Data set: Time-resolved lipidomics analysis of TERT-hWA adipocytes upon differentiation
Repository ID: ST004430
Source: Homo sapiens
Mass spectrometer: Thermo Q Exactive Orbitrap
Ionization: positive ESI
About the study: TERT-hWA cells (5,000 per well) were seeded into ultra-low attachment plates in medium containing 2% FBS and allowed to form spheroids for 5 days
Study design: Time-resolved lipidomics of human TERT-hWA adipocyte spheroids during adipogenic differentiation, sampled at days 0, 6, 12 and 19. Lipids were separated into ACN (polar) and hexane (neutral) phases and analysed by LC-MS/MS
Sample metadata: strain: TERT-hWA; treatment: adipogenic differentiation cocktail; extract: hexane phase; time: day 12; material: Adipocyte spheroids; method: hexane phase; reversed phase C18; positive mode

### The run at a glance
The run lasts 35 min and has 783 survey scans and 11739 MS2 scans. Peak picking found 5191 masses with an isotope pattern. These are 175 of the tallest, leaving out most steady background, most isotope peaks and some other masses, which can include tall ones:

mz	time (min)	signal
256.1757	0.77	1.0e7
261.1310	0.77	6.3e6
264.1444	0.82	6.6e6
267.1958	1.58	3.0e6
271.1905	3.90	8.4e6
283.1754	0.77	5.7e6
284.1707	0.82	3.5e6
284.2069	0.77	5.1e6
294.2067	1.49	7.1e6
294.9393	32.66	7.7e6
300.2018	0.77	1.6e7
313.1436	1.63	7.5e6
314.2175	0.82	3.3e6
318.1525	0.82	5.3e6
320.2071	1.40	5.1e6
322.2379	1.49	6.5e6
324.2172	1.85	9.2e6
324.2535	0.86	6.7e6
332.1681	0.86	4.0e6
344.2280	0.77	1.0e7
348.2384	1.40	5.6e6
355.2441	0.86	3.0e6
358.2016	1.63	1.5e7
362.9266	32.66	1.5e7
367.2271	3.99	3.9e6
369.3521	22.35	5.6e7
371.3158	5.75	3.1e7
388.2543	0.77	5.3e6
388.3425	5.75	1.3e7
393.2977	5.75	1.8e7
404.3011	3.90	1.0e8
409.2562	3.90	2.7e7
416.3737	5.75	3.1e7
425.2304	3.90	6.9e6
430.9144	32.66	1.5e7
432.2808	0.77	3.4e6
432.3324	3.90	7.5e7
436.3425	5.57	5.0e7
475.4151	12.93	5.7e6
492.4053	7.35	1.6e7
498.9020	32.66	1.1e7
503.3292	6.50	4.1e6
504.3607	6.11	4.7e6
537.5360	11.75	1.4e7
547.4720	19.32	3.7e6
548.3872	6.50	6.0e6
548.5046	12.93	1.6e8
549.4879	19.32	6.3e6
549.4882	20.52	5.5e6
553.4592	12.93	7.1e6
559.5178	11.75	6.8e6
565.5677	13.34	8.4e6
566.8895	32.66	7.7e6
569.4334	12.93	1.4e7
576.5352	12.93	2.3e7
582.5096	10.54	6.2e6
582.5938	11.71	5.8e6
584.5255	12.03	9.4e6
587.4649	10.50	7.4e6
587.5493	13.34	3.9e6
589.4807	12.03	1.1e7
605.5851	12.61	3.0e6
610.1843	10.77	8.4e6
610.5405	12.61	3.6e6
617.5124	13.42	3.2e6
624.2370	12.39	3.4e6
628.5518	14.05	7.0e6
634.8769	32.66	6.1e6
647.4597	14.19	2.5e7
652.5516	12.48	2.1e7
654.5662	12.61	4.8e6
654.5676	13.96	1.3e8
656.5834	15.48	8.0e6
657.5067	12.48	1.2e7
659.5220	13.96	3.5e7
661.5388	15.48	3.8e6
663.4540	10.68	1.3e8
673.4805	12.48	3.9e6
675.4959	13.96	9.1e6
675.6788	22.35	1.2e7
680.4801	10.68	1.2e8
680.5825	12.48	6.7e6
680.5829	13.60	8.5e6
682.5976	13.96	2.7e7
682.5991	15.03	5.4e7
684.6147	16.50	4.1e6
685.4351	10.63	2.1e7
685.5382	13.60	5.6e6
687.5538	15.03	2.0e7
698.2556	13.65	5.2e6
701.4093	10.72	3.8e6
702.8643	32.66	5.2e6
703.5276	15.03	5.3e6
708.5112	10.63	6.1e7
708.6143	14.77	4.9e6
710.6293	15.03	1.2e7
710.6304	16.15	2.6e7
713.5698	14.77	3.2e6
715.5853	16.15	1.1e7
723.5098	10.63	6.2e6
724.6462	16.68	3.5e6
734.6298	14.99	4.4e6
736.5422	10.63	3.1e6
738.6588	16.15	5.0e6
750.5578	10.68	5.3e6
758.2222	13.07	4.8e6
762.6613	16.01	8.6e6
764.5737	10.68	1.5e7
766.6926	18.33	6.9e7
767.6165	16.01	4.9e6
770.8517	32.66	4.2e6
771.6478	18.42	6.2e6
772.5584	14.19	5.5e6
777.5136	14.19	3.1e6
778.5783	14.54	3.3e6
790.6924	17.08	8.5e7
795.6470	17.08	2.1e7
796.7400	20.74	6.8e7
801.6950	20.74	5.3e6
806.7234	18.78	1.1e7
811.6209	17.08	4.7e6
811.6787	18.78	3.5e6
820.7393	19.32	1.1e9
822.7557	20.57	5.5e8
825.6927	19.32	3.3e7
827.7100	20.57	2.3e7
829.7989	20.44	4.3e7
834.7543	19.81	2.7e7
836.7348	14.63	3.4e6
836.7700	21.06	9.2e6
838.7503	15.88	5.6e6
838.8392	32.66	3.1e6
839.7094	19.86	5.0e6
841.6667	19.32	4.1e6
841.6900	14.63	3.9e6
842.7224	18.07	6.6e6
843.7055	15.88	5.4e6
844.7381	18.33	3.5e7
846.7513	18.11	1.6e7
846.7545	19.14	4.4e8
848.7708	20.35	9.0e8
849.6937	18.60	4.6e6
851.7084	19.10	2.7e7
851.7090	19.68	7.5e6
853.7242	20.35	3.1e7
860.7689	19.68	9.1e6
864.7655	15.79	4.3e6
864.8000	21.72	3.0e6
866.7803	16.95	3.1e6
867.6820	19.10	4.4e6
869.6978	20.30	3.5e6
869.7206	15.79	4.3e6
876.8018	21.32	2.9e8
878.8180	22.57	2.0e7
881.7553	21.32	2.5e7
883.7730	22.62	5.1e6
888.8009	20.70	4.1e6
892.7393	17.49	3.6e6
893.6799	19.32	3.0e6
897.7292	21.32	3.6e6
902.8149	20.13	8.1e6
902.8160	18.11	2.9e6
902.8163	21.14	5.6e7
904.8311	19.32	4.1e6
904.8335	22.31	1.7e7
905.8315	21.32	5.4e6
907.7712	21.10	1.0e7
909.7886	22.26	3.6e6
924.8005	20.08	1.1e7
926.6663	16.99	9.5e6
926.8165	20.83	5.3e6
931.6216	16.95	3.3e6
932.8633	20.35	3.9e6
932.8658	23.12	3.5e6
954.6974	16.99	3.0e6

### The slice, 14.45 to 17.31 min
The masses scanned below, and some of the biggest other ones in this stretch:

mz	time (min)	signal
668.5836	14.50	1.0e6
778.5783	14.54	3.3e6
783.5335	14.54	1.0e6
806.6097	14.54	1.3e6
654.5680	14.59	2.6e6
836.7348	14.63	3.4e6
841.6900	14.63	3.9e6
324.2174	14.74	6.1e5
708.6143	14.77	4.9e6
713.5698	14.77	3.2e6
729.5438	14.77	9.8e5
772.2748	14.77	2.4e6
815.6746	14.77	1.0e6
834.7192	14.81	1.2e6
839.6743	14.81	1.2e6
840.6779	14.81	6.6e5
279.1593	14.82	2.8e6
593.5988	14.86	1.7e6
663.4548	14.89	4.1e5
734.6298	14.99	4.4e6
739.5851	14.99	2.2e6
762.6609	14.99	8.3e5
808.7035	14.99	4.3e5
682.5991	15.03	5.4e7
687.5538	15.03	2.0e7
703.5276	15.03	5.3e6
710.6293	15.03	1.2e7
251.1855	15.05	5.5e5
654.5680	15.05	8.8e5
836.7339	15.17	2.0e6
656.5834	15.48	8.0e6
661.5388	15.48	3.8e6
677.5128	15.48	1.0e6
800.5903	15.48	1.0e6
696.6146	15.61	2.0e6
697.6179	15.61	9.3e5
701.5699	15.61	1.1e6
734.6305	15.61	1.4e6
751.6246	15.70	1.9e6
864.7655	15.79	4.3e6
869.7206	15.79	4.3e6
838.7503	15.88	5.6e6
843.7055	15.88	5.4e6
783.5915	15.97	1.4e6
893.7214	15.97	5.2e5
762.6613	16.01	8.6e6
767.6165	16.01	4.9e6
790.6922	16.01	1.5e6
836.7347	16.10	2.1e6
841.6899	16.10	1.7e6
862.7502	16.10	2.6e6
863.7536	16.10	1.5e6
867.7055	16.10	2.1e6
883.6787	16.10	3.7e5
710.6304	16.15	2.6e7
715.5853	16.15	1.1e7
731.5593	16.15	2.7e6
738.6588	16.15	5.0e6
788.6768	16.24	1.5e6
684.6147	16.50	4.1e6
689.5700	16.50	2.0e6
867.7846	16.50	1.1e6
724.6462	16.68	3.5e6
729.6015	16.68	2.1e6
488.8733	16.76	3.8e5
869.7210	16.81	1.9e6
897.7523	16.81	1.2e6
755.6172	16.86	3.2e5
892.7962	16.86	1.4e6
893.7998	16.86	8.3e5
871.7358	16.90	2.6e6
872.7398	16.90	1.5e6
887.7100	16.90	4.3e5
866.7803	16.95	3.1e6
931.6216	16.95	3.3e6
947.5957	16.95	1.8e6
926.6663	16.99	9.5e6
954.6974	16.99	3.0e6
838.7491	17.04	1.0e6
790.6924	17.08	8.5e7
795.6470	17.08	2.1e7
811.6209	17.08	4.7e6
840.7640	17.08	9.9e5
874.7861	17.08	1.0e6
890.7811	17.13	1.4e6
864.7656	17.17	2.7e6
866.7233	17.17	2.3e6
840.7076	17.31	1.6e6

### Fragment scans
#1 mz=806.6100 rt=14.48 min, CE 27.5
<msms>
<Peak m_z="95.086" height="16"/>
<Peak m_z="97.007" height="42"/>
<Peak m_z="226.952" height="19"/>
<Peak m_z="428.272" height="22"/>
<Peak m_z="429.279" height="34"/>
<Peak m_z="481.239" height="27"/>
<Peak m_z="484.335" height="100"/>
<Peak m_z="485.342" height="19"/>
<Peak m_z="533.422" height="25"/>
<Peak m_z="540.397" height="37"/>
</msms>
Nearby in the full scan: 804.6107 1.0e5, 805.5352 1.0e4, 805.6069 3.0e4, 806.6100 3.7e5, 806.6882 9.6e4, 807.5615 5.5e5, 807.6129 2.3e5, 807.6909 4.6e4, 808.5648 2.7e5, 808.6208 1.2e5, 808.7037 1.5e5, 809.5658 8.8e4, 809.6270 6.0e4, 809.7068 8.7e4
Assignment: Fragments with one fitting formula: 95.086 C7H11+. Formula: undetermined. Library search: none.

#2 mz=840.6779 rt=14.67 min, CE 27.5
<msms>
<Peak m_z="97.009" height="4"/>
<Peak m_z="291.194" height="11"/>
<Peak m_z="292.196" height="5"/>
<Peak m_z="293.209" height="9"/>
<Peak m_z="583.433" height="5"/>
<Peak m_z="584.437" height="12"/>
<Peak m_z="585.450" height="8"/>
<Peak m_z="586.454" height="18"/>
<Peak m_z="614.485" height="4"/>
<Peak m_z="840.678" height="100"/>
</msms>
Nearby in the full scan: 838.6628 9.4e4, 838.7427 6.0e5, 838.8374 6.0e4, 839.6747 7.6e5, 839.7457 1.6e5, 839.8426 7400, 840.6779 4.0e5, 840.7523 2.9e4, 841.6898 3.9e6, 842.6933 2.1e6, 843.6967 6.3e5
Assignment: Tentative composition C51H92NaO7+. What was isolated is the M+1 isotope of that ion.

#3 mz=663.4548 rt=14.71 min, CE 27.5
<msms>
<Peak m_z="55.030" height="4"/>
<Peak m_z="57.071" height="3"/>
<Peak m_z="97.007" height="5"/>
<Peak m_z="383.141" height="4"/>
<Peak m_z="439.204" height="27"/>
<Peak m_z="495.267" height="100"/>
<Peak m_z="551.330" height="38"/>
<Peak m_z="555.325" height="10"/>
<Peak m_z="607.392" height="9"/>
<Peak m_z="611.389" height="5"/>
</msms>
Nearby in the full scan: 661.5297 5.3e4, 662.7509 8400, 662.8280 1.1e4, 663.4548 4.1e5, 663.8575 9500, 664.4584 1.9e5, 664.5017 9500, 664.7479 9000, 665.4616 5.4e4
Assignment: C42H63O4P, seen as [M+H]+. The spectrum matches Tris(2,4-di-tert-butylphenyl)phosphate, CC(C)(C)c1ccc(OP(=O)(Oc2ccc(C(C)(C)C)cc2C(C)(C)C)Oc2ccc(C(C)(C)C)cc2C(C)(C)C)c(C(C)(C)C)c1 (MSI level 2). Compound class: Organic acids and derivatives > Organic phosphoric acids and derivatives.
Peak assignments:
383.141 C22H24O4P+
439.204 C26H32O4P+
495.267 C30H40O4P+
551.330 C34H48O4P+
607.392 C38H56O4P+ loss of C4H8

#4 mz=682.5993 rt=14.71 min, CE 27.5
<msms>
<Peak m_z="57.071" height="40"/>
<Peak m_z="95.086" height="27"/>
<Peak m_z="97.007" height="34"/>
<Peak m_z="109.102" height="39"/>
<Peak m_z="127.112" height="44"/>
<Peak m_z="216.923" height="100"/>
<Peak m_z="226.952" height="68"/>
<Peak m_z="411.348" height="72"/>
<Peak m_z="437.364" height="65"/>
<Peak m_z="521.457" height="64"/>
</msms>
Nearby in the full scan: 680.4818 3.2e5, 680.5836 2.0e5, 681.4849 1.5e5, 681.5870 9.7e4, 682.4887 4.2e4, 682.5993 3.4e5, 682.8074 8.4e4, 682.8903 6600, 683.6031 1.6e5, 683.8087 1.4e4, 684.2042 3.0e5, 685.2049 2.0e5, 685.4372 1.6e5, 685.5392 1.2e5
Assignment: Level 3: TG 38:1 | C41H76O6 | [M+NH4]+.
Peak assignments:
57.071 C4H9+
95.086 C7H11+
109.102 C8H13+
127.112 C8H15O+
411.348 C25H47O4+
437.364 C27H49O4+
521.457 C33H61O4+

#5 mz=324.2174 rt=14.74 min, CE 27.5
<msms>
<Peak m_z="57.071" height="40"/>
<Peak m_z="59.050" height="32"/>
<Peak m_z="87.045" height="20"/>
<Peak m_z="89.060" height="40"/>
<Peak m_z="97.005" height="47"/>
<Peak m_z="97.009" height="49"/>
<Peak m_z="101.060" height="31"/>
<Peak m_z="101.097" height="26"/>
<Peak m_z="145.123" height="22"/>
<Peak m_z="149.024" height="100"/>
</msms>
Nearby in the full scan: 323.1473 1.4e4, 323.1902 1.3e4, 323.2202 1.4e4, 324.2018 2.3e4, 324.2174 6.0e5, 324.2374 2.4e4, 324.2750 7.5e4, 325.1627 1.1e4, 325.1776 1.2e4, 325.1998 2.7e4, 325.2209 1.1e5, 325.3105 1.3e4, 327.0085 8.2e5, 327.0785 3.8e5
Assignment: The ion is C18H30NO4+. Confidence 0.96. Likely class: Benzene and substituted derivatives.
Ranked candidates for C18H26O4 [M+NH4]+:
2-O-heptyl 1-O-propyl benzene-1,2-dicarboxylate, CCCCCCCOC(=O)c1ccccc1C(=O)OCCC 0.16
CCCOC(=O)c1ccccc1C(=O)OC(C(C)C)C(C)C 0.06
4-O-heptyl 1-O-propyl benzene-1,4-dicarboxylate, CCCCCCCOC(=O)c1ccc(C(=O)OCCC)cc1 0.05
3-O-heptyl 1-O-propyl benzene-1,3-dicarboxylate, CCCCCCCOC(=O)c1cccc(C(=O)OCCC)c1 0.03
something else 0.70
Peak assignments:
57.071 C4H9+
59.050 C3H7O+
87.045 C4H7O2+
101.060 C5H9O2+
101.097 C6H13O+
145.123 C8H17O2+
149.024 C8H5O3+

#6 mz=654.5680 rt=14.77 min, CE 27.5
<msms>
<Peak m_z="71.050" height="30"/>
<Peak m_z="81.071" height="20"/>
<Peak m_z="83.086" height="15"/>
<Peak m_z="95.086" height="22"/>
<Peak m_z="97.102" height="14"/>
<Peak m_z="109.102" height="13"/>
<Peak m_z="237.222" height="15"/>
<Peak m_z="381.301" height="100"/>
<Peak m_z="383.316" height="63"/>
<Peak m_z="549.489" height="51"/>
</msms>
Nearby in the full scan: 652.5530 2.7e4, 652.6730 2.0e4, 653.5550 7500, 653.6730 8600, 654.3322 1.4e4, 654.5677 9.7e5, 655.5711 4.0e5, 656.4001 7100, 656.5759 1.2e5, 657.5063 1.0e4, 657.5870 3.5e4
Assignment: [M+NH4]+ of TG 36:1, C39H72O6 (rule-based lipid annotation).
Peak assignments:
71.050 C4H7O+
81.071 C6H9+
83.086 C6H11+
95.086 C7H11+
97.102 C7H13+
109.102 C8H13+
237.222 C16H29O+
381.301 C23H41O4+
383.316 C23H43O4+
549.489 C35H65O4+

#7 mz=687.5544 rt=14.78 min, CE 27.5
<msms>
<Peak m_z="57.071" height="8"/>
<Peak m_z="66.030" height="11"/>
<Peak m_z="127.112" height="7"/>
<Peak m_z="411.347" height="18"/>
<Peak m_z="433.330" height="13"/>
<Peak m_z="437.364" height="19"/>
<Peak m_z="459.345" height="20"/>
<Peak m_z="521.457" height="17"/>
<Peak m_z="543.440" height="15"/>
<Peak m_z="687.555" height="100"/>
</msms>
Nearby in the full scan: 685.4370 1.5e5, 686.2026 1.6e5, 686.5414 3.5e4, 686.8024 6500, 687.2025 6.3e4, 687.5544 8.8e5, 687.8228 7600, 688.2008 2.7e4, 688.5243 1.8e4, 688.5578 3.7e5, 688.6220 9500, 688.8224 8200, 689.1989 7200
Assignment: Comes out with scan 4, and together they fit one molecule, C41H76O6, as [M+NH4]+ there and [M+Na]+ here. The ion is then C41H76NaO6+.
Peak assignments:
57.071 C4H9+
127.112 C8H15O+
433.330 C25H46NaO4+
459.345 C27H48NaO4+
543.440 C33H60NaO4+
687.555 C41H76NaO6+ precursor

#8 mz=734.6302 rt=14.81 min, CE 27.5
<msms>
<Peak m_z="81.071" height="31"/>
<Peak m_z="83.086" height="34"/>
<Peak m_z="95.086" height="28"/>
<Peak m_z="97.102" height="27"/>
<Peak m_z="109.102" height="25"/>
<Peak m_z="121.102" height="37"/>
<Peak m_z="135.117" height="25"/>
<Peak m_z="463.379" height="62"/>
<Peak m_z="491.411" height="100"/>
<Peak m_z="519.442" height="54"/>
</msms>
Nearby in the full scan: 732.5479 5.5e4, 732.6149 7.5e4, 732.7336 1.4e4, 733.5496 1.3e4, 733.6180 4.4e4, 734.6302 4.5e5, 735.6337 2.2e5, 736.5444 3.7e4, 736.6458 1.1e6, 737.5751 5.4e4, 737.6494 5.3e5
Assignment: triacylglycerol; TG 42:3; C45H80O6; [M+NH4]+.
Peak assignments:
81.071 C6H9+
83.086 C6H11+
95.086 C7H11+
97.102 C7H13+
109.102 C8H13+
121.102 C9H13+
135.117 C10H15+
463.379 C29H51O4+
491.411 C31H55O4+
519.442 C33H59O4+

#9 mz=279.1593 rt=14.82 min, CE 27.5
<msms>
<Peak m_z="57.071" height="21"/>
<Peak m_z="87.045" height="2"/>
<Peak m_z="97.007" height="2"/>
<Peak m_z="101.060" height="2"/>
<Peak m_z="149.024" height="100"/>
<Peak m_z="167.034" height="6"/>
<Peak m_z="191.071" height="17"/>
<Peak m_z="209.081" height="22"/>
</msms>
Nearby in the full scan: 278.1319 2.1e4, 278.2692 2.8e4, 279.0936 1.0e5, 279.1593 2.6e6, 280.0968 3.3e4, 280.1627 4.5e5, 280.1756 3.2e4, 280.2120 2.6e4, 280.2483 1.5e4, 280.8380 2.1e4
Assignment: Ion C16H23O4+, likely [M+H]+ of C16H22O4; structure open. Confidence 0.96. Likely class: Benzene and substituted derivatives.
Ranked candidates for C16H22O4 [M+H]+:
2-O-pentan-2-yl 1-O-propyl benzene-1,2-dicarboxylate, CCCOC(=O)c1ccccc1C(=O)OC(C)CCC 0.06
Dibutyl phthalate, CCCCOC(=O)c1ccccc1C(=O)OCCCC 0.04
Diisobutyl phthalate, CC(C)COC(=O)c1ccccc1C(=O)OCC(C)C 0.03
something else 0.87
Peak assignments:
57.071 C4H9+
149.024 C8H5O3+
167.034 C8H7O4+
191.071 C11H11O3+ loss of C5H12O
209.081 C11H13O4+ loss of C5H10

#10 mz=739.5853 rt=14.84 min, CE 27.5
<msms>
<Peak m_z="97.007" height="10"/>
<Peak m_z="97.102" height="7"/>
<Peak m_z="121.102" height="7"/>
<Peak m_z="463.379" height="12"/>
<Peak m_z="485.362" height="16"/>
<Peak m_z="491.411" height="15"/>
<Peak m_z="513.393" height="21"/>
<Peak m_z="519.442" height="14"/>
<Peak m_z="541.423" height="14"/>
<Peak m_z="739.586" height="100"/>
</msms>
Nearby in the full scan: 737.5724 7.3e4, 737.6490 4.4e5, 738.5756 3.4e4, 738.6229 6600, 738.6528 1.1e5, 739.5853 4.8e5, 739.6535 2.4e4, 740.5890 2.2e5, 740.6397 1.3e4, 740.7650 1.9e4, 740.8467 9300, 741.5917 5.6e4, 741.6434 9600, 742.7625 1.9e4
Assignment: Elutes with scan 8, and the two masses fit one molecule, C45H80O6, as [M+NH4]+ there and [M+Na]+ here. The ion is then C45H80NaO6+.
Peak assignments:
97.102 C7H13+
121.102 C9H13+
485.362 C29H50NaO4+
513.393 C31H54NaO4+
541.423 C33H58NaO4+
739.586 C45H80NaO6+ precursor

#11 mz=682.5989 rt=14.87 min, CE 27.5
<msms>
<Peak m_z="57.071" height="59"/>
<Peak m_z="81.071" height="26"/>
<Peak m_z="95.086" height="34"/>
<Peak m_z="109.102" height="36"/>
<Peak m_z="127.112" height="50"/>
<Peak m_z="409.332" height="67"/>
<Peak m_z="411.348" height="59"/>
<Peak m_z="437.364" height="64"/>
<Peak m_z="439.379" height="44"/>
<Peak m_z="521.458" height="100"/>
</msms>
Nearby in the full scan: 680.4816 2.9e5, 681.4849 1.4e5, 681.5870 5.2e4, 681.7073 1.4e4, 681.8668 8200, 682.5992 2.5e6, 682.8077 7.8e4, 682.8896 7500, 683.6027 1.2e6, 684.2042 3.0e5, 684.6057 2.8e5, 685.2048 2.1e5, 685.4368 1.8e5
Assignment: Level 3: TG 38:1 | C41H76O6 | [M+NH4]+.
Peak assignments:
57.071 C4H9+
81.071 C6H9+
95.086 C7H11+
109.102 C8H13+
127.112 C8H15O+
409.332 C25H45O4+
411.348 C25H47O4+
437.364 C27H49O4+
439.379 C27H51O4+
521.458 C33H61O4+

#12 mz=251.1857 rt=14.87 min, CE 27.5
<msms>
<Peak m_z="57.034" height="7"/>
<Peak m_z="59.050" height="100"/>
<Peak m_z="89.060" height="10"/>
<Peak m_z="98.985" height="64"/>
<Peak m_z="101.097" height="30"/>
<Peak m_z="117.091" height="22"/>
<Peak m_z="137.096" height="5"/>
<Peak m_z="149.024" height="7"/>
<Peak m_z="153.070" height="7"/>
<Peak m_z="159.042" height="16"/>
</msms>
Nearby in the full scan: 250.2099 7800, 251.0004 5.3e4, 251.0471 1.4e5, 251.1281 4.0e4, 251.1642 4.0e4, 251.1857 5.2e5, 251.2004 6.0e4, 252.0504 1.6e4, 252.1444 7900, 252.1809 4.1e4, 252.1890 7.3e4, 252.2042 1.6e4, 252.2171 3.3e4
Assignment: Ion C12H27O5+, likely [M+H]+ of C12H26O5; structure open. Confidence 0.98. Likely class: Organooxygen compounds.
Ranked candidates for C12H26O5 [M+H]+:
Tetrapropylene glycol, CC(O)COC(C)COC(C)COC(C)CO 0.31
1-[2-[2-(2-hydroxypropoxy)propoxy]propoxy]propan-2-ol, CC(O)COCC(C)OCC(C)OCC(C)O 0.06
3-[3-[3-(3-hydroxypropoxy)propoxy]propoxy]propan-1-ol, OCCCOCCCOCCCOCCCO 0.05
CC(O)COC(C)COCC(C)OCC(C)O 0.03
something else 0.55
Peak assignments:
57.034 C3H5O+
59.050 C3H7O+
89.060 C4H9O2+
101.097 C6H13O+
117.091 C6H13O2+
137.096 C9H13O+

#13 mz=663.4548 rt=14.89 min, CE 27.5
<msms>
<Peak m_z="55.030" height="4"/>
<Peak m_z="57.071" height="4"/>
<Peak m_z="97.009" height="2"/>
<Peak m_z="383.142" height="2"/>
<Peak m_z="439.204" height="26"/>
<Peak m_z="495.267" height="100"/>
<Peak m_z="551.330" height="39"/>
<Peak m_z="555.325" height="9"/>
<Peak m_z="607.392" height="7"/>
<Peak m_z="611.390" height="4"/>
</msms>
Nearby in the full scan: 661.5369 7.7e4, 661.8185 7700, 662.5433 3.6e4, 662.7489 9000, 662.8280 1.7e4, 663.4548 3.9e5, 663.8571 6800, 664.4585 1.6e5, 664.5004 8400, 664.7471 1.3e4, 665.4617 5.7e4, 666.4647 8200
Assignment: C42H63O4P, seen as [M+H]+. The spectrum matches Tris(2,4-di-tert-butylphenyl)phosphate, CC(C)(C)c1ccc(OP(=O)(Oc2ccc(C(C)(C)C)cc2C(C)(C)C)Oc2ccc(C(C)(C)C)cc2C(C)(C)C)c(C(C)(C)C)c1 (MSI level 2). Belongs to Organic acids and derivatives / Organic phosphoric acids and derivatives.
Peak assignments:
383.142 C22H24O4P+
439.204 C26H32O4P+
495.267 C30H40O4P+
551.330 C34H48O4P+
607.392 C38H56O4P+ loss of C4H8

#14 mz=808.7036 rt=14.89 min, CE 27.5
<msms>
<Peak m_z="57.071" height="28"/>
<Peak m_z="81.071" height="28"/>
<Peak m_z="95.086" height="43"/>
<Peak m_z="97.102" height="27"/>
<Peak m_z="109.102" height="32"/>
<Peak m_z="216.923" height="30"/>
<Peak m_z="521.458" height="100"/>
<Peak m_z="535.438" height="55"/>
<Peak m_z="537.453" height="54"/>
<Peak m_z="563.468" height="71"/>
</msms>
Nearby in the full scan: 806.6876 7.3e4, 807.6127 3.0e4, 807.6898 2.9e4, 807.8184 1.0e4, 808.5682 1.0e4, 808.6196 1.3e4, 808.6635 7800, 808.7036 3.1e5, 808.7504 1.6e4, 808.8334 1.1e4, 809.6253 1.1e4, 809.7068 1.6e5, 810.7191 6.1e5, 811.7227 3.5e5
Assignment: Tentative composition C49H94NO7+.
Peak assignments:
57.071 C4H9+
81.071 C6H9+
95.086 C7H11+
97.102 C7H13+
109.102 C8H13+
521.458 C33H61O4+
535.438 C33H59O5+
537.453 C33H61O5+
563.468 C35H63O5+

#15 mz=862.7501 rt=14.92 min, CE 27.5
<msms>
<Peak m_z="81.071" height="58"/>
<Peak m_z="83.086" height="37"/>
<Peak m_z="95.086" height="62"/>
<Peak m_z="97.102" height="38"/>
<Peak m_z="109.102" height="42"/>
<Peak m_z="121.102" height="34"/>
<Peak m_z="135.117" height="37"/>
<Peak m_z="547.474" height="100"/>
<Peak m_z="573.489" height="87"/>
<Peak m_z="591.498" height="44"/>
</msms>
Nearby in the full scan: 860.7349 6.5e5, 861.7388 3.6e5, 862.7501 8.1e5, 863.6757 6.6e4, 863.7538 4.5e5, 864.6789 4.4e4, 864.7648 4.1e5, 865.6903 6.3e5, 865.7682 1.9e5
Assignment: Tentative composition C53H100NO7+.
Peak assignments:
81.071 C6H9+
83.086 C6H11+
95.086 C7H11+
97.102 C7H13+
109.102 C8H13+
121.102 C9H13+
135.117 C10H15+
547.474 C35H63O4+
573.489 C37H65O4+
591.498 C37H67O5+

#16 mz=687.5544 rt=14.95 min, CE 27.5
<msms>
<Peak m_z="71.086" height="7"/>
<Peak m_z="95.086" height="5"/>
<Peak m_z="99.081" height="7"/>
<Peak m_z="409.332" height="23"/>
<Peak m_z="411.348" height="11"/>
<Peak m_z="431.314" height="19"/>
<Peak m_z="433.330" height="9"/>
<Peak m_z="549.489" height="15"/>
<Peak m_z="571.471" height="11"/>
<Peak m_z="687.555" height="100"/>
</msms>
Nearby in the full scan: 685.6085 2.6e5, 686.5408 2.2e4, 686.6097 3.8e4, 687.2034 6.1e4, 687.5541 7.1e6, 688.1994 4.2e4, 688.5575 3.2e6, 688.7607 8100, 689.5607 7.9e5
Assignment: This mass peaks at the same time as that of scan 4, and together they fit one molecule, C41H76O6, as [M+NH4]+ there and [M+Na]+ here. The ion is then C41H76NaO6+.
Peak assignments:
71.086 C5H11+
95.086 C7H11+
99.081 C6H11O+
431.314 C25H44NaO4+
433.330 C25H46NaO4+
571.471 C35H64NaO4+
687.555 C41H76NaO6+ precursor

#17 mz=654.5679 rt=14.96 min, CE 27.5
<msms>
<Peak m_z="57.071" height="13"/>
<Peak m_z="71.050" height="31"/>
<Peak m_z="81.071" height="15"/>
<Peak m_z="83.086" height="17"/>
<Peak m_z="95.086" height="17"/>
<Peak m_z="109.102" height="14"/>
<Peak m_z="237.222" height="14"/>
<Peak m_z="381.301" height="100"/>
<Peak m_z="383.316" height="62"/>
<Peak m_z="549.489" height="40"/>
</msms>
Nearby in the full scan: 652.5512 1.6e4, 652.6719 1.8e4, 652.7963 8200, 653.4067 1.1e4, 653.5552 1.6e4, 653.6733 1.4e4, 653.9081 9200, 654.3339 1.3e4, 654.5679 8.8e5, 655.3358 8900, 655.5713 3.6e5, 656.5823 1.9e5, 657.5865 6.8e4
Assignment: Ion C39H76NO6+, likely [M+NH4]+ of C39H72O6; structure open. Confidence 0.98. Likely class: Glycerolipids.
Peak assignments:
57.071 C4H9+
71.050 C4H7O+
81.071 C6H9+
83.086 C6H11+
95.086 C7H11+
109.102 C8H13+
237.222 C16H29O+
381.301 C23H41O4+
383.316 C23H43O4+
549.489 C35H65O4+

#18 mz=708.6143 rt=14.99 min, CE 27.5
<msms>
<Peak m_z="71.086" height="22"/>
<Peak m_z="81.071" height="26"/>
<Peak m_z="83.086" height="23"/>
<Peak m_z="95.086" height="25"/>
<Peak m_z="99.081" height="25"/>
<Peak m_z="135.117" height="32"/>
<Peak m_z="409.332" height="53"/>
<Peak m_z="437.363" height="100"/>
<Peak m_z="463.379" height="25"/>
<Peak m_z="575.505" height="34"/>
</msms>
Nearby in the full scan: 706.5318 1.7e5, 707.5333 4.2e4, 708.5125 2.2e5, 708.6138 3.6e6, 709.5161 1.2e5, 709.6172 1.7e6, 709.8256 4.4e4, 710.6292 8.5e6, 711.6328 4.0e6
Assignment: Level 3: TG 40:2 | C43H78O6 | [M+NH4]+.
Peak assignments:
71.086 C5H11+
81.071 C6H9+
83.086 C6H11+
95.086 C7H11+
99.081 C6H11O+
135.117 C10H15+
409.332 C25H45O4+
437.363 C27H49O4+
463.379 C29H51O4+
575.505 C37H67O4+

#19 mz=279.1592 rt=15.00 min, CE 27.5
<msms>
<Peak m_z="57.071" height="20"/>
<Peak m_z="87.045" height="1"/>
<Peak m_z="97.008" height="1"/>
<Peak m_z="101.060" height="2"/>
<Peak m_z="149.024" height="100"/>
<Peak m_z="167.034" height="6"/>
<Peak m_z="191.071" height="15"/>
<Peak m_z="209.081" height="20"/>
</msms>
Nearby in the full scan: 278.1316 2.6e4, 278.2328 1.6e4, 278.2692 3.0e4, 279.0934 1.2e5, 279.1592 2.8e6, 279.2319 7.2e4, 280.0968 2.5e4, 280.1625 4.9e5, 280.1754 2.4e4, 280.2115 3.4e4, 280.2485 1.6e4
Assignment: Ion C16H23O4+, likely [M+H]+ of C16H22O4; structure open. Confidence 0.96. Likely class: Benzene and substituted derivatives.
Ranked candidates for C16H22O4 [M+H]+:
2-O-pentan-2-yl 1-O-propyl benzene-1,2-dicarboxylate, CCCOC(=O)c1ccccc1C(=O)OC(C)CCC 0.06
Dibutyl phthalate, CCCCOC(=O)c1ccccc1C(=O)OCCCC 0.04
Diisobutyl phthalate, CC(C)COC(=O)c1ccccc1C(=O)OCC(C)C 0.03
something else 0.87
Peak assignments:
57.071 C4H9+
149.024 C8H5O3+
167.034 C8H7O4+
191.071 C11H11O3+ loss of C5H12O
209.081 C11H13O4+ loss of C5H10

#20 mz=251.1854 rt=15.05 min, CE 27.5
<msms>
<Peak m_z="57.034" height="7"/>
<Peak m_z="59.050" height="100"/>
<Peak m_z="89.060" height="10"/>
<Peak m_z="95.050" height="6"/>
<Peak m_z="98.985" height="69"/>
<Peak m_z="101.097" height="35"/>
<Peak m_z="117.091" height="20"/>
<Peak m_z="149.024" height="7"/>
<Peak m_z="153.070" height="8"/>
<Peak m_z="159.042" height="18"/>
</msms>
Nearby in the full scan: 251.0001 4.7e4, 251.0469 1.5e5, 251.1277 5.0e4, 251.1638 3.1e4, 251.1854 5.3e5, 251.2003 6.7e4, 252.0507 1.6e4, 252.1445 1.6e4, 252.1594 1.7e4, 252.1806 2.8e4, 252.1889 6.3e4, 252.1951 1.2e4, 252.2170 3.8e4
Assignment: Ion C12H27O5+, likely [M+H]+ of C12H26O5; structure open. Confidence 0.98. Likely class: Organooxygen compounds.
Ranked candidates for C12H26O5 [M+H]+:
Tetrapropylene glycol, CC(O)COC(C)COC(C)COC(C)CO 0.31
1-[2-[2-(2-hydroxypropoxy)propoxy]propoxy]propan-2-ol, CC(O)COCC(C)OCC(C)OCC(C)O 0.06
3-[3-[3-(3-hydroxypropoxy)propoxy]propoxy]propan-1-ol, OCCCOCCCOCCCOCCCO 0.05
CC(O)COC(C)COCC(C)OCC(C)O 0.03
something else 0.55
Peak assignments:
57.034 C3H5O+
59.050 C3H7O+
89.060 C4H9O2+
95.050 C6H7O+
101.097 C6H13O+
117.091 C6H13O2+

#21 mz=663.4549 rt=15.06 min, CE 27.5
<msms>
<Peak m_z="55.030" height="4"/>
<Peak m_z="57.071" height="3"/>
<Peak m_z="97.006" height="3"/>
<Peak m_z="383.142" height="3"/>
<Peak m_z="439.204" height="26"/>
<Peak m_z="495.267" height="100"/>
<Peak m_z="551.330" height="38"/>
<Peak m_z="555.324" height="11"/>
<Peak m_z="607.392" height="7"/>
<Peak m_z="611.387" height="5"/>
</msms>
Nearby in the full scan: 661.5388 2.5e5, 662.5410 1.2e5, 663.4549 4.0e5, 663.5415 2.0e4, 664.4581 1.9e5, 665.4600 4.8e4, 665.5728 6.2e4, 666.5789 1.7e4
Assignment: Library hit: Tris(2,4-di-tert-butylphenyl)phosphate; C42H63O4P; [M+H]+; CC(C)(C)c1ccc(OP(=O)(Oc2ccc(C(C)(C)C)cc2C(C)(C)C)Oc2ccc(C(C)(C)C)cc2C(C)(C)C)c(C(C)(C)C)c1. Class: Organic phosphoric acids and derivatives.
Peak assignments:
383.142 C22H24O4P+
439.204 C26H32O4P+
495.267 C30H40O4P+
551.330 C34H48O4P+
607.392 C38H56O4P+ loss of C4H8

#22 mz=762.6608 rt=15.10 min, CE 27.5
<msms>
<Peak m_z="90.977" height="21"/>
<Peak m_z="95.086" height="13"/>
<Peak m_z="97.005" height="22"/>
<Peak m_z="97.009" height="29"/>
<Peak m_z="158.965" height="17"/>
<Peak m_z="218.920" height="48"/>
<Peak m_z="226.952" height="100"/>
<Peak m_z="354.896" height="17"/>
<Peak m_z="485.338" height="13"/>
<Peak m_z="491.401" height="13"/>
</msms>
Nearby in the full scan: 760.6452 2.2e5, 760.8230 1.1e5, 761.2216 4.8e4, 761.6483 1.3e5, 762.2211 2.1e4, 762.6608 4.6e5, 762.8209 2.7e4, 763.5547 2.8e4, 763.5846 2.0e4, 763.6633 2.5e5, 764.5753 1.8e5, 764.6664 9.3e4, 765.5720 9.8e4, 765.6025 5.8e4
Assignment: Fragments with one fitting formula: 95.086 C7H11+. Formula: undetermined. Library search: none.

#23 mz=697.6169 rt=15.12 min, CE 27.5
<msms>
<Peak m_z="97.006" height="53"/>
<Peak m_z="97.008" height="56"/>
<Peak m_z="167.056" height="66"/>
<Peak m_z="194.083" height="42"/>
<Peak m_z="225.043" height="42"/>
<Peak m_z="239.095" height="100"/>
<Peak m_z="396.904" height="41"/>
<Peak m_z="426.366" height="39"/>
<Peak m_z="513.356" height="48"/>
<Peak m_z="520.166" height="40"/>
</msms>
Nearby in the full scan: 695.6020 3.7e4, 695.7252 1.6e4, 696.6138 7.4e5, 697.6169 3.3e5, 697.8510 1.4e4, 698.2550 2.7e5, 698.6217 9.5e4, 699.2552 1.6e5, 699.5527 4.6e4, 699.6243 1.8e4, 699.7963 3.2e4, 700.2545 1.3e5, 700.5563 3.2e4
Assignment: The ion is C42H82NO6+. What was isolated is the M+1 isotope of that ion.

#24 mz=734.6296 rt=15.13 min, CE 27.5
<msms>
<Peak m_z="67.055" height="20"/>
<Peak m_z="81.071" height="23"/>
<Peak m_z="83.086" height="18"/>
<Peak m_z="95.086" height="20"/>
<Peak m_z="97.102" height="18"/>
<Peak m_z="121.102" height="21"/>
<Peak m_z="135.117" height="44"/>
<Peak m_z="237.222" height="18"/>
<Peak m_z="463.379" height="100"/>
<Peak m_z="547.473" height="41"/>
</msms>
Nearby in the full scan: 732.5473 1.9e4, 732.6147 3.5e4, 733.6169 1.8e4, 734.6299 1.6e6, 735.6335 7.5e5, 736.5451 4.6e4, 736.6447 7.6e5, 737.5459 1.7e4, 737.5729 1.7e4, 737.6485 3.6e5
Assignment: Lipid: TG 42:3 (C45H80O6, [M+NH4]+). Sum composition; the individual chains are not resolved.
Peak assignments:
67.055 C5H7+
81.071 C6H9+
83.086 C6H11+
95.086 C7H11+
97.102 C7H13+
121.102 C9H13+
135.117 C10H15+
237.222 C16H29O+
463.379 C29H51O4+
547.473 C35H63O4+

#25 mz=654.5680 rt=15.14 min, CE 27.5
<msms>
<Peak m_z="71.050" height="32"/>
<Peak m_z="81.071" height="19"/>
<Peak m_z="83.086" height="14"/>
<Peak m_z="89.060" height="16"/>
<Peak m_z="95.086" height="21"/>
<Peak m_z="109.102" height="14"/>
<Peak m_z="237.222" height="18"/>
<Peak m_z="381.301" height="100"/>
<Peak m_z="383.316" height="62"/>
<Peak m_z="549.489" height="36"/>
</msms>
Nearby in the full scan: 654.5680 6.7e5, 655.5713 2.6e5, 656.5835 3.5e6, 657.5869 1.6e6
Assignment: Ion C39H76NO6+, likely [M+NH4]+ of C39H72O6; structure open. Confidence 0.98. Likely class: Glycerolipids.
Peak assignments:
71.050 C4H7O+
81.071 C6H9+
83.086 C6H11+
95.086 C7H11+
109.102 C8H13+
237.222 C16H29O+
381.301 C23H41O4+
383.316 C23H43O4+
549.489 C35H65O4+

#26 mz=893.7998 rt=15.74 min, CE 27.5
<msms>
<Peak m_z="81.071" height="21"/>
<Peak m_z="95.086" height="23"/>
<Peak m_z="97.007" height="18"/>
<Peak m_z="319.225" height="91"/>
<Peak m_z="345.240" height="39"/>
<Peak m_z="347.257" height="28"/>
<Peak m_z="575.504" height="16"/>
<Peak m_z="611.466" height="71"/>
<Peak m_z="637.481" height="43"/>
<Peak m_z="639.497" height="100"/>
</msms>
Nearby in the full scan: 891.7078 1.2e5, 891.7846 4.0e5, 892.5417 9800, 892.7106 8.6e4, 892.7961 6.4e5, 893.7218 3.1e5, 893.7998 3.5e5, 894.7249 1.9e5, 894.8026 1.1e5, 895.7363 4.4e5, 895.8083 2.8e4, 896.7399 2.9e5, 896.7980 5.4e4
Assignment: Fragments with one fitting formula: 95.086 C7H11+, 81.071 C6H9+. Formula: undetermined. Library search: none.

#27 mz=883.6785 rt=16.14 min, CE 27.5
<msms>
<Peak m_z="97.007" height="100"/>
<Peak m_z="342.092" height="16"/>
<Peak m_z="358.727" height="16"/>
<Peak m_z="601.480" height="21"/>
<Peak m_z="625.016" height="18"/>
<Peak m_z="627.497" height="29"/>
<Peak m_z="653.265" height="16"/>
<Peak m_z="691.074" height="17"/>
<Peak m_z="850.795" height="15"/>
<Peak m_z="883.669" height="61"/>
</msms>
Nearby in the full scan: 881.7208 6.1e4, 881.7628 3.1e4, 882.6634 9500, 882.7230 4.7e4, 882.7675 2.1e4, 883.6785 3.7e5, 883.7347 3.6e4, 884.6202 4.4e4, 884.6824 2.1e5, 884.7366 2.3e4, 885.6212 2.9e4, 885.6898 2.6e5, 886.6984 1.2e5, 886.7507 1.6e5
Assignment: This mass peaks at the same time as that of scan 15, and together they fit one molecule, C53H96O7, as [M+NH4]+ there and [M+K]+ here. That would make the ion C53H96KO7+.

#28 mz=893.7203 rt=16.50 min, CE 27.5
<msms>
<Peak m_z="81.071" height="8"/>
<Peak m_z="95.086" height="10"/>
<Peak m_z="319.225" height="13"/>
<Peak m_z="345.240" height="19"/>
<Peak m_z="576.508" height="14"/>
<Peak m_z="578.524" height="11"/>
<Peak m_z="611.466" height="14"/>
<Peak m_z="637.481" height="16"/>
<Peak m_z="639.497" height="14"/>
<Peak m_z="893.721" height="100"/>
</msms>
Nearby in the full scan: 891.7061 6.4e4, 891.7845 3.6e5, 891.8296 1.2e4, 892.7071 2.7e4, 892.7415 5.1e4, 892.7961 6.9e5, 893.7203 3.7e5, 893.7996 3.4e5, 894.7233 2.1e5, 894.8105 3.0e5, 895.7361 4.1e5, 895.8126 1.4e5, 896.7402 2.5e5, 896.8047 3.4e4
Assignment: Tentative composition C55H98NaO7+.
Peak assignments:
81.071 C6H9+
95.086 C7H11+
319.225 C18H32NaO3+
345.240 C20H34NaO3+
611.466 C37H64NaO5+
637.481 C39H66NaO5+
639.497 C39H68NaO5+
893.721 C55H98NaO7+ precursor

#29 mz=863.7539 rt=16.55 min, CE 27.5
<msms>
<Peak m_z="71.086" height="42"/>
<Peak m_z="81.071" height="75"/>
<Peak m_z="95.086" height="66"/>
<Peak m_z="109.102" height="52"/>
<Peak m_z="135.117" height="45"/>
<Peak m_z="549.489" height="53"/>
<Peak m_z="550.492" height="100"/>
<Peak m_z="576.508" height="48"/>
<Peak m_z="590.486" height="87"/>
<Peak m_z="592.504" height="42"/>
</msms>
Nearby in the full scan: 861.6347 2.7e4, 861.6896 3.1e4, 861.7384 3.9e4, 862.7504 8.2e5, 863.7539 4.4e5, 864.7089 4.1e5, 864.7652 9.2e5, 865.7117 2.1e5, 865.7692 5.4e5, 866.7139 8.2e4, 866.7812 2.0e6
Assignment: The ion is C53H100NO7+. Confidence 0.93. Likely class: Glycerolipids. What was isolated is the M+1 isotope of that ion.

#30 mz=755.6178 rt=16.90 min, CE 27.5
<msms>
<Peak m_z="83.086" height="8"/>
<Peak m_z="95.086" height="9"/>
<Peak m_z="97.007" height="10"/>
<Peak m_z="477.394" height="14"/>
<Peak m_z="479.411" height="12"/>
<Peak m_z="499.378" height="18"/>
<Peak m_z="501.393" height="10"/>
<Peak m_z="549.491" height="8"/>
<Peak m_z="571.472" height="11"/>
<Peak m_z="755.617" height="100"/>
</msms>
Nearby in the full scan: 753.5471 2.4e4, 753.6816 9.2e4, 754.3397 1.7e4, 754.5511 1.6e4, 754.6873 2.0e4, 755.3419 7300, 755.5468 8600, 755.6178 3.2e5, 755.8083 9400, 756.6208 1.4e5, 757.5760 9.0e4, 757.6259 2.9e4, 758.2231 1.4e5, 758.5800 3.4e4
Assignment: Tentative composition C46H84NaO6+.
Peak assignments:
83.086 C6H11+
95.086 C7H11+
499.378 C30H52NaO4+
501.393 C30H54NaO4+
549.491 C35H65O4+
755.617 C46H84NaO6+ precursor

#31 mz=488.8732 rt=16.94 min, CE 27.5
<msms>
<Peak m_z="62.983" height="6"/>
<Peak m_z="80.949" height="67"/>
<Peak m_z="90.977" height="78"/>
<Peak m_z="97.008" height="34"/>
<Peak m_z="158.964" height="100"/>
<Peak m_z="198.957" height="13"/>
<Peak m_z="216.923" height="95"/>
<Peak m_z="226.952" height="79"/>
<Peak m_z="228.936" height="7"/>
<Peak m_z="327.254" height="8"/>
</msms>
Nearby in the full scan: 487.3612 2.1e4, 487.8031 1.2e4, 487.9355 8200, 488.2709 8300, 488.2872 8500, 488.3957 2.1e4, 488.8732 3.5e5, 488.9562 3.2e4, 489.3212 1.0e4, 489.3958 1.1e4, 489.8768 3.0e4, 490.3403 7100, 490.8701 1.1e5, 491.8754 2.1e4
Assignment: Likely inorganic or metal-containing ion. Confidence 0.80.

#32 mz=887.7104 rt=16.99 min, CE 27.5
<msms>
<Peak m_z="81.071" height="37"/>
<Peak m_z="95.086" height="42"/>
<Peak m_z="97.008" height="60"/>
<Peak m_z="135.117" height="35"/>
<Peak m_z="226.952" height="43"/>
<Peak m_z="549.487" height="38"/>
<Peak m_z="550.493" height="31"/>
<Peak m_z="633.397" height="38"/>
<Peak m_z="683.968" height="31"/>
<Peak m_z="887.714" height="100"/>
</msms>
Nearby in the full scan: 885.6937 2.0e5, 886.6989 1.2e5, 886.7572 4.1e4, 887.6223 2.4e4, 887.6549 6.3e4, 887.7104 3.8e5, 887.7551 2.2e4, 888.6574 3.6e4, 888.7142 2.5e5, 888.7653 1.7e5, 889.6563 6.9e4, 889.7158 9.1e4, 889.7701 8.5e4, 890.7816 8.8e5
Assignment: The ion is C53H100KO7+. This ion alone may not settle the call.

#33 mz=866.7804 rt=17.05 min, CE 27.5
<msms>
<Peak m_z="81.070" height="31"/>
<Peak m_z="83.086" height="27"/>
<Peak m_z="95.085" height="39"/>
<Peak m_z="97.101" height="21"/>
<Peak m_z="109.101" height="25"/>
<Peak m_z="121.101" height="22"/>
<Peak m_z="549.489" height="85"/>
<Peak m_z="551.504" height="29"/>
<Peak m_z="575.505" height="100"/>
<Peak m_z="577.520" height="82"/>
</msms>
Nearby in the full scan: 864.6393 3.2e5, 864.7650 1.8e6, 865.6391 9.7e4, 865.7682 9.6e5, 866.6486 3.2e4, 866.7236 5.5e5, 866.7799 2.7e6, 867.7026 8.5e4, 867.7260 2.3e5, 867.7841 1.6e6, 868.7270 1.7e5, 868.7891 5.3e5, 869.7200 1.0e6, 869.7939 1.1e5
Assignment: Elutes with scan 32, and together they fit one molecule, C53H100O7, as [M+K]+ there and [M+NH4]+ here. The ion is then C53H104NO7+.
Peak assignments:
81.070 C6H9+
83.086 C6H11+
95.085 C7H11+
97.101 C7H13+
109.101 C8H13+
121.101 C9H13+
549.489 C35H65O4+
551.504 C35H67O4+
577.520 C37H69O4+

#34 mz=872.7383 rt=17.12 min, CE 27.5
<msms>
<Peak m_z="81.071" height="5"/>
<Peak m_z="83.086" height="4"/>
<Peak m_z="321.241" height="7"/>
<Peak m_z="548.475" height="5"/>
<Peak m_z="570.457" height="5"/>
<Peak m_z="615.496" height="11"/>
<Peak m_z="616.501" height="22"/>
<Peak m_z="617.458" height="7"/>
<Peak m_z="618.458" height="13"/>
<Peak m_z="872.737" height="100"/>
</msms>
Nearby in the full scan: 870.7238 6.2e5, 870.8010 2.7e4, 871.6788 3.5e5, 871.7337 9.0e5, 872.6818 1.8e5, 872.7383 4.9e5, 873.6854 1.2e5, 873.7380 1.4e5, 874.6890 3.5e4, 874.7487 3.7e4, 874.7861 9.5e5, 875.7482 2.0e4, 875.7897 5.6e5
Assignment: The ion is C53H100NaO7+. What was isolated is the M+1 isotope of that ion.

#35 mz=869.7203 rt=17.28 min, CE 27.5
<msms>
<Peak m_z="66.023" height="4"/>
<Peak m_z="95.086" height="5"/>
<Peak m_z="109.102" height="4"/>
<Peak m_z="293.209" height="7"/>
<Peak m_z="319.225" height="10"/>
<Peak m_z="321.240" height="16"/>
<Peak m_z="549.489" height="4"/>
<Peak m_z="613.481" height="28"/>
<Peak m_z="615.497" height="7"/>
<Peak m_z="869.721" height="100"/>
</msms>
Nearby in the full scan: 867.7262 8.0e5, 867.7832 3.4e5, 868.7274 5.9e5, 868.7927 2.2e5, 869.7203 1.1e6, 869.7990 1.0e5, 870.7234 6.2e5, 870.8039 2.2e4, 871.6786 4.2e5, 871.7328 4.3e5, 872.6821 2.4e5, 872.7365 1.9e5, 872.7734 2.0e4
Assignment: Tentative composition C53H98NaO7+.
Peak assignments:
95.086 C7H11+
109.102 C8H13+
293.209 C16H30NaO3+
319.225 C18H32NaO3+
321.240 C18H34NaO3+
613.481 C37H66NaO5+
615.497 C37H68NaO5+
869.721 C53H98NaO7+ precursor

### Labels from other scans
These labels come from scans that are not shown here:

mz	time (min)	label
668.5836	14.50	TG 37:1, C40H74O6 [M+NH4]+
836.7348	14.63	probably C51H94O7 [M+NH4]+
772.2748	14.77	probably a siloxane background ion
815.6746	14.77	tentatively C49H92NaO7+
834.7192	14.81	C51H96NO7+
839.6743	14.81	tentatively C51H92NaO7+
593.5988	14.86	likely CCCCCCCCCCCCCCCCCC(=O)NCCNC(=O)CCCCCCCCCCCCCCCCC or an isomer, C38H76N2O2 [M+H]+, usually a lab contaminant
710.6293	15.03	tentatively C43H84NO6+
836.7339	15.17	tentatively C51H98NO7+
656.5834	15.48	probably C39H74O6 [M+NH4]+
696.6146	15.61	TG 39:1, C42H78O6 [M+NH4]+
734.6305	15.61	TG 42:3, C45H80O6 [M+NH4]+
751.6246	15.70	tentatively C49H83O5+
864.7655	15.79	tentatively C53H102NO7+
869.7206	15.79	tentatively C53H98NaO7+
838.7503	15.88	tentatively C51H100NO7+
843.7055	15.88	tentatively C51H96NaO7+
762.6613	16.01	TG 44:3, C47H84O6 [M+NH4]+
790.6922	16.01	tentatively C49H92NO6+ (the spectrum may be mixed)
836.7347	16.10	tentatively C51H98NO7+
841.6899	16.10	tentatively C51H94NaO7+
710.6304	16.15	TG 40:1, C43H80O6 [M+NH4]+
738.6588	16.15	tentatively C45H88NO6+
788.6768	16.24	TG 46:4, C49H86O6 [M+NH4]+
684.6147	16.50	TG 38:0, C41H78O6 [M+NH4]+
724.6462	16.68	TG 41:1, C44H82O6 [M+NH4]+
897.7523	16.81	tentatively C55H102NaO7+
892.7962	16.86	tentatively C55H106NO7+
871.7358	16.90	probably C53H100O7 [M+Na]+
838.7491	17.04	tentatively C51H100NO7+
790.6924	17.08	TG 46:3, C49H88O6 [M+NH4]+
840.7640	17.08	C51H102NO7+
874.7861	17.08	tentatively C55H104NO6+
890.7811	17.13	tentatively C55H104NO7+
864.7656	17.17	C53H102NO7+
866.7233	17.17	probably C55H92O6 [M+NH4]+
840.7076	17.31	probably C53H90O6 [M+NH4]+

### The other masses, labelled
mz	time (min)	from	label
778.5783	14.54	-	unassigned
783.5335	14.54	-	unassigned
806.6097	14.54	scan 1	unassigned
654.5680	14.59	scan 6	TG 36:1, C39H72O6 [M+NH4]+
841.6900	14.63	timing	probably [M+Na]+ of the molecule that gives 836.7348 (C51H94O7)
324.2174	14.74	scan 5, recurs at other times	C18H30NO4+ (perhaps background, or a peak's tail)
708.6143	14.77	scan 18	TG 40:2, C43H78O6 [M+NH4]+
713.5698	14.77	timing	probably [M+Na]+ of the molecule that gives 708.6143 (TG 40:2)
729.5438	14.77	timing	probably [M+K]+ of the molecule that gives 708.6143 (TG 40:2)
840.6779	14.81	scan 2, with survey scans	probably an isotope peak of 839.6743
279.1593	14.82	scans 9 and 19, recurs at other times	probably C16H22O4 [M+H]+ (perhaps background, or a peak's tail)
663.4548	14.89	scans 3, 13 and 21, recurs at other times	putatively Tris(2,4-di-tert-butylphenyl)phosphate, C42H63O4P [M+H]+, usually a lab contaminant (perhaps background, or a peak's tail)
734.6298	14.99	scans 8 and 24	TG 42:3, C45H80O6 [M+NH4]+
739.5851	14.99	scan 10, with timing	probably [M+Na]+ of the molecule that gives 734.6298 (TG 42:3)
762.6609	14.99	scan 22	unassigned
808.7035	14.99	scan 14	tentatively C49H94NO7+
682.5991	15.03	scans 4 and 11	TG 38:1, C41H76O6 [M+NH4]+
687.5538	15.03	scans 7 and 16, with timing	probably [M+Na]+ of the molecule that gives 682.5991 (TG 38:1)
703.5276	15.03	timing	probably [M+K]+ of the molecule that gives 682.5991 (TG 38:1)
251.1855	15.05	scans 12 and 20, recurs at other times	probably C12H26O5 [M+H]+ (perhaps background, or a peak's tail)
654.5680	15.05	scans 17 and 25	probably C39H72O6 [M+NH4]+
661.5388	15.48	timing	probably [M+Na]+ of the molecule that gives 656.5834 (C39H74O6)
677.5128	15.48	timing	probably [M+K]+ of the molecule that gives 656.5834 (C39H74O6)
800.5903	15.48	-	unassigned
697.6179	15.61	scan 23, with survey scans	probably an isotope peak of 696.6146
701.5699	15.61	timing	probably [M+Na]+ of the molecule that gives 696.6146 (TG 39:1)
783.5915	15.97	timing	probably [M+K]+ of the molecule that gives 762.6613 (TG 44:3)
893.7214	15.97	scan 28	tentatively C55H98NaO7+
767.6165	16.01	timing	probably [M+Na]+ of the molecule that gives 762.6613 (TG 44:3)
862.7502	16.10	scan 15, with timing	probably [M+NH4]+ of the molecule that gives 883.6787 (C53H96O7)
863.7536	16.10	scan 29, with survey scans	probably an isotope peak of 862.7502
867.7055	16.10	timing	probably [M+Na]+ of the molecule that gives 883.6787 (C53H96O7)
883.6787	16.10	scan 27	probably C53H96KO7+, which with 867.7055 and 862.7502 fits [M+K]+ of C53H96O7
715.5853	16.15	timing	probably [M+Na]+ of the molecule that gives 710.6304 (TG 40:1)
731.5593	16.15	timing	probably [M+K]+ of the molecule that gives 710.6304 (TG 40:1)
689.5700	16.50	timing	probably [M+Na]+ of the molecule that gives 684.6147 (TG 38:0)
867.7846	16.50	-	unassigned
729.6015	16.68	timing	probably [M+Na]+ of the molecule that gives 724.6462 (TG 41:1)
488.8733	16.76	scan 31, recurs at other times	probably an inorganic or metal-containing ion (perhaps background, or a peak's tail)
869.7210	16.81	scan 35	tentatively C53H98NaO7+
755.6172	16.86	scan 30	tentatively C46H84NaO6+
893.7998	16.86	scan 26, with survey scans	probably an isotope peak of 892.7962
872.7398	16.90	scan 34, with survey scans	probably an isotope peak of 871.7358
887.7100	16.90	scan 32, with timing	probably [M+K]+ of the molecule that gives 871.7358 (C53H100O7)
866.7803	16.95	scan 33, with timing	probably [M+NH4]+ of the molecule that gives 871.7358 (C53H100O7)
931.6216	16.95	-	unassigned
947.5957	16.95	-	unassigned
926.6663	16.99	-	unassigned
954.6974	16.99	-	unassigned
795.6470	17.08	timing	probably [M+Na]+ of the molecule that gives 790.6924 (TG 46:3)
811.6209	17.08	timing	probably [M+K]+ of the molecule that gives 790.6924 (TG 46:3)

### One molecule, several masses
- At 14.63 min, 2 masses probably come from one molecule, C51H94O7: 836.7348 [M+NH4]+ and 841.6900 [M+Na]+.
- At 14.77 min, 3 masses probably come from one molecule, TG 40:2 (C43H78O6): 708.6143 [M+NH4]+, 713.5698 [M+Na]+ and 729.5438 [M+K]+.
- At 14.99 min, 2 masses probably come from one molecule, TG 42:3 (C45H80O6): 734.6298 [M+NH4]+ and 739.5851 [M+Na]+.
- At 15.03 min, 3 masses probably come from one molecule, TG 38:1 (C41H76O6): 682.5991 [M+NH4]+, 687.5538 [M+Na]+ and 703.5276 [M+K]+.
- At 15.48 min, 3 masses probably come from one molecule, C39H74O6: 656.5834 [M+NH4]+, 661.5388 [M+Na]+ and 677.5128 [M+K]+.
- At 15.61 min, 2 masses probably come from one molecule, TG 39:1 (C42H78O6): 696.6146 [M+NH4]+ and 701.5699 [M+Na]+.
- At 16.01 min, 3 masses probably come from one molecule, TG 44:3 (C47H84O6): 762.6613 [M+NH4]+, 767.6165 [M+Na]+ and 783.5915 [M+K]+.
- At 16.10 min, 3 masses probably come from one molecule, C53H96O7: 883.6787 [M+K]+, 867.7055 [M+Na]+ and 862.7502 [M+NH4]+.
- At 16.15 min, 3 masses probably come from one molecule, TG 40:1 (C43H80O6): 710.6304 [M+NH4]+, 715.5853 [M+Na]+ and 731.5593 [M+K]+.
- At 16.50 min, 2 masses probably come from one molecule, TG 38:0 (C41H78O6): 684.6147 [M+NH4]+ and 689.5700 [M+Na]+.
- At 16.68 min, 2 masses probably come from one molecule, TG 41:1 (C44H82O6): 724.6462 [M+NH4]+ and 729.6015 [M+Na]+.
- At 16.90 min, 3 masses probably come from one molecule, C53H100O7: 871.7358 [M+Na]+, 866.7803 [M+NH4]+ and 887.7100 [M+K]+.
- At 17.08 min, 3 masses probably come from one molecule, TG 46:3 (C49H88O6): 790.6924 [M+NH4]+, 795.6470 [M+Na]+ and 811.6209 [M+K]+.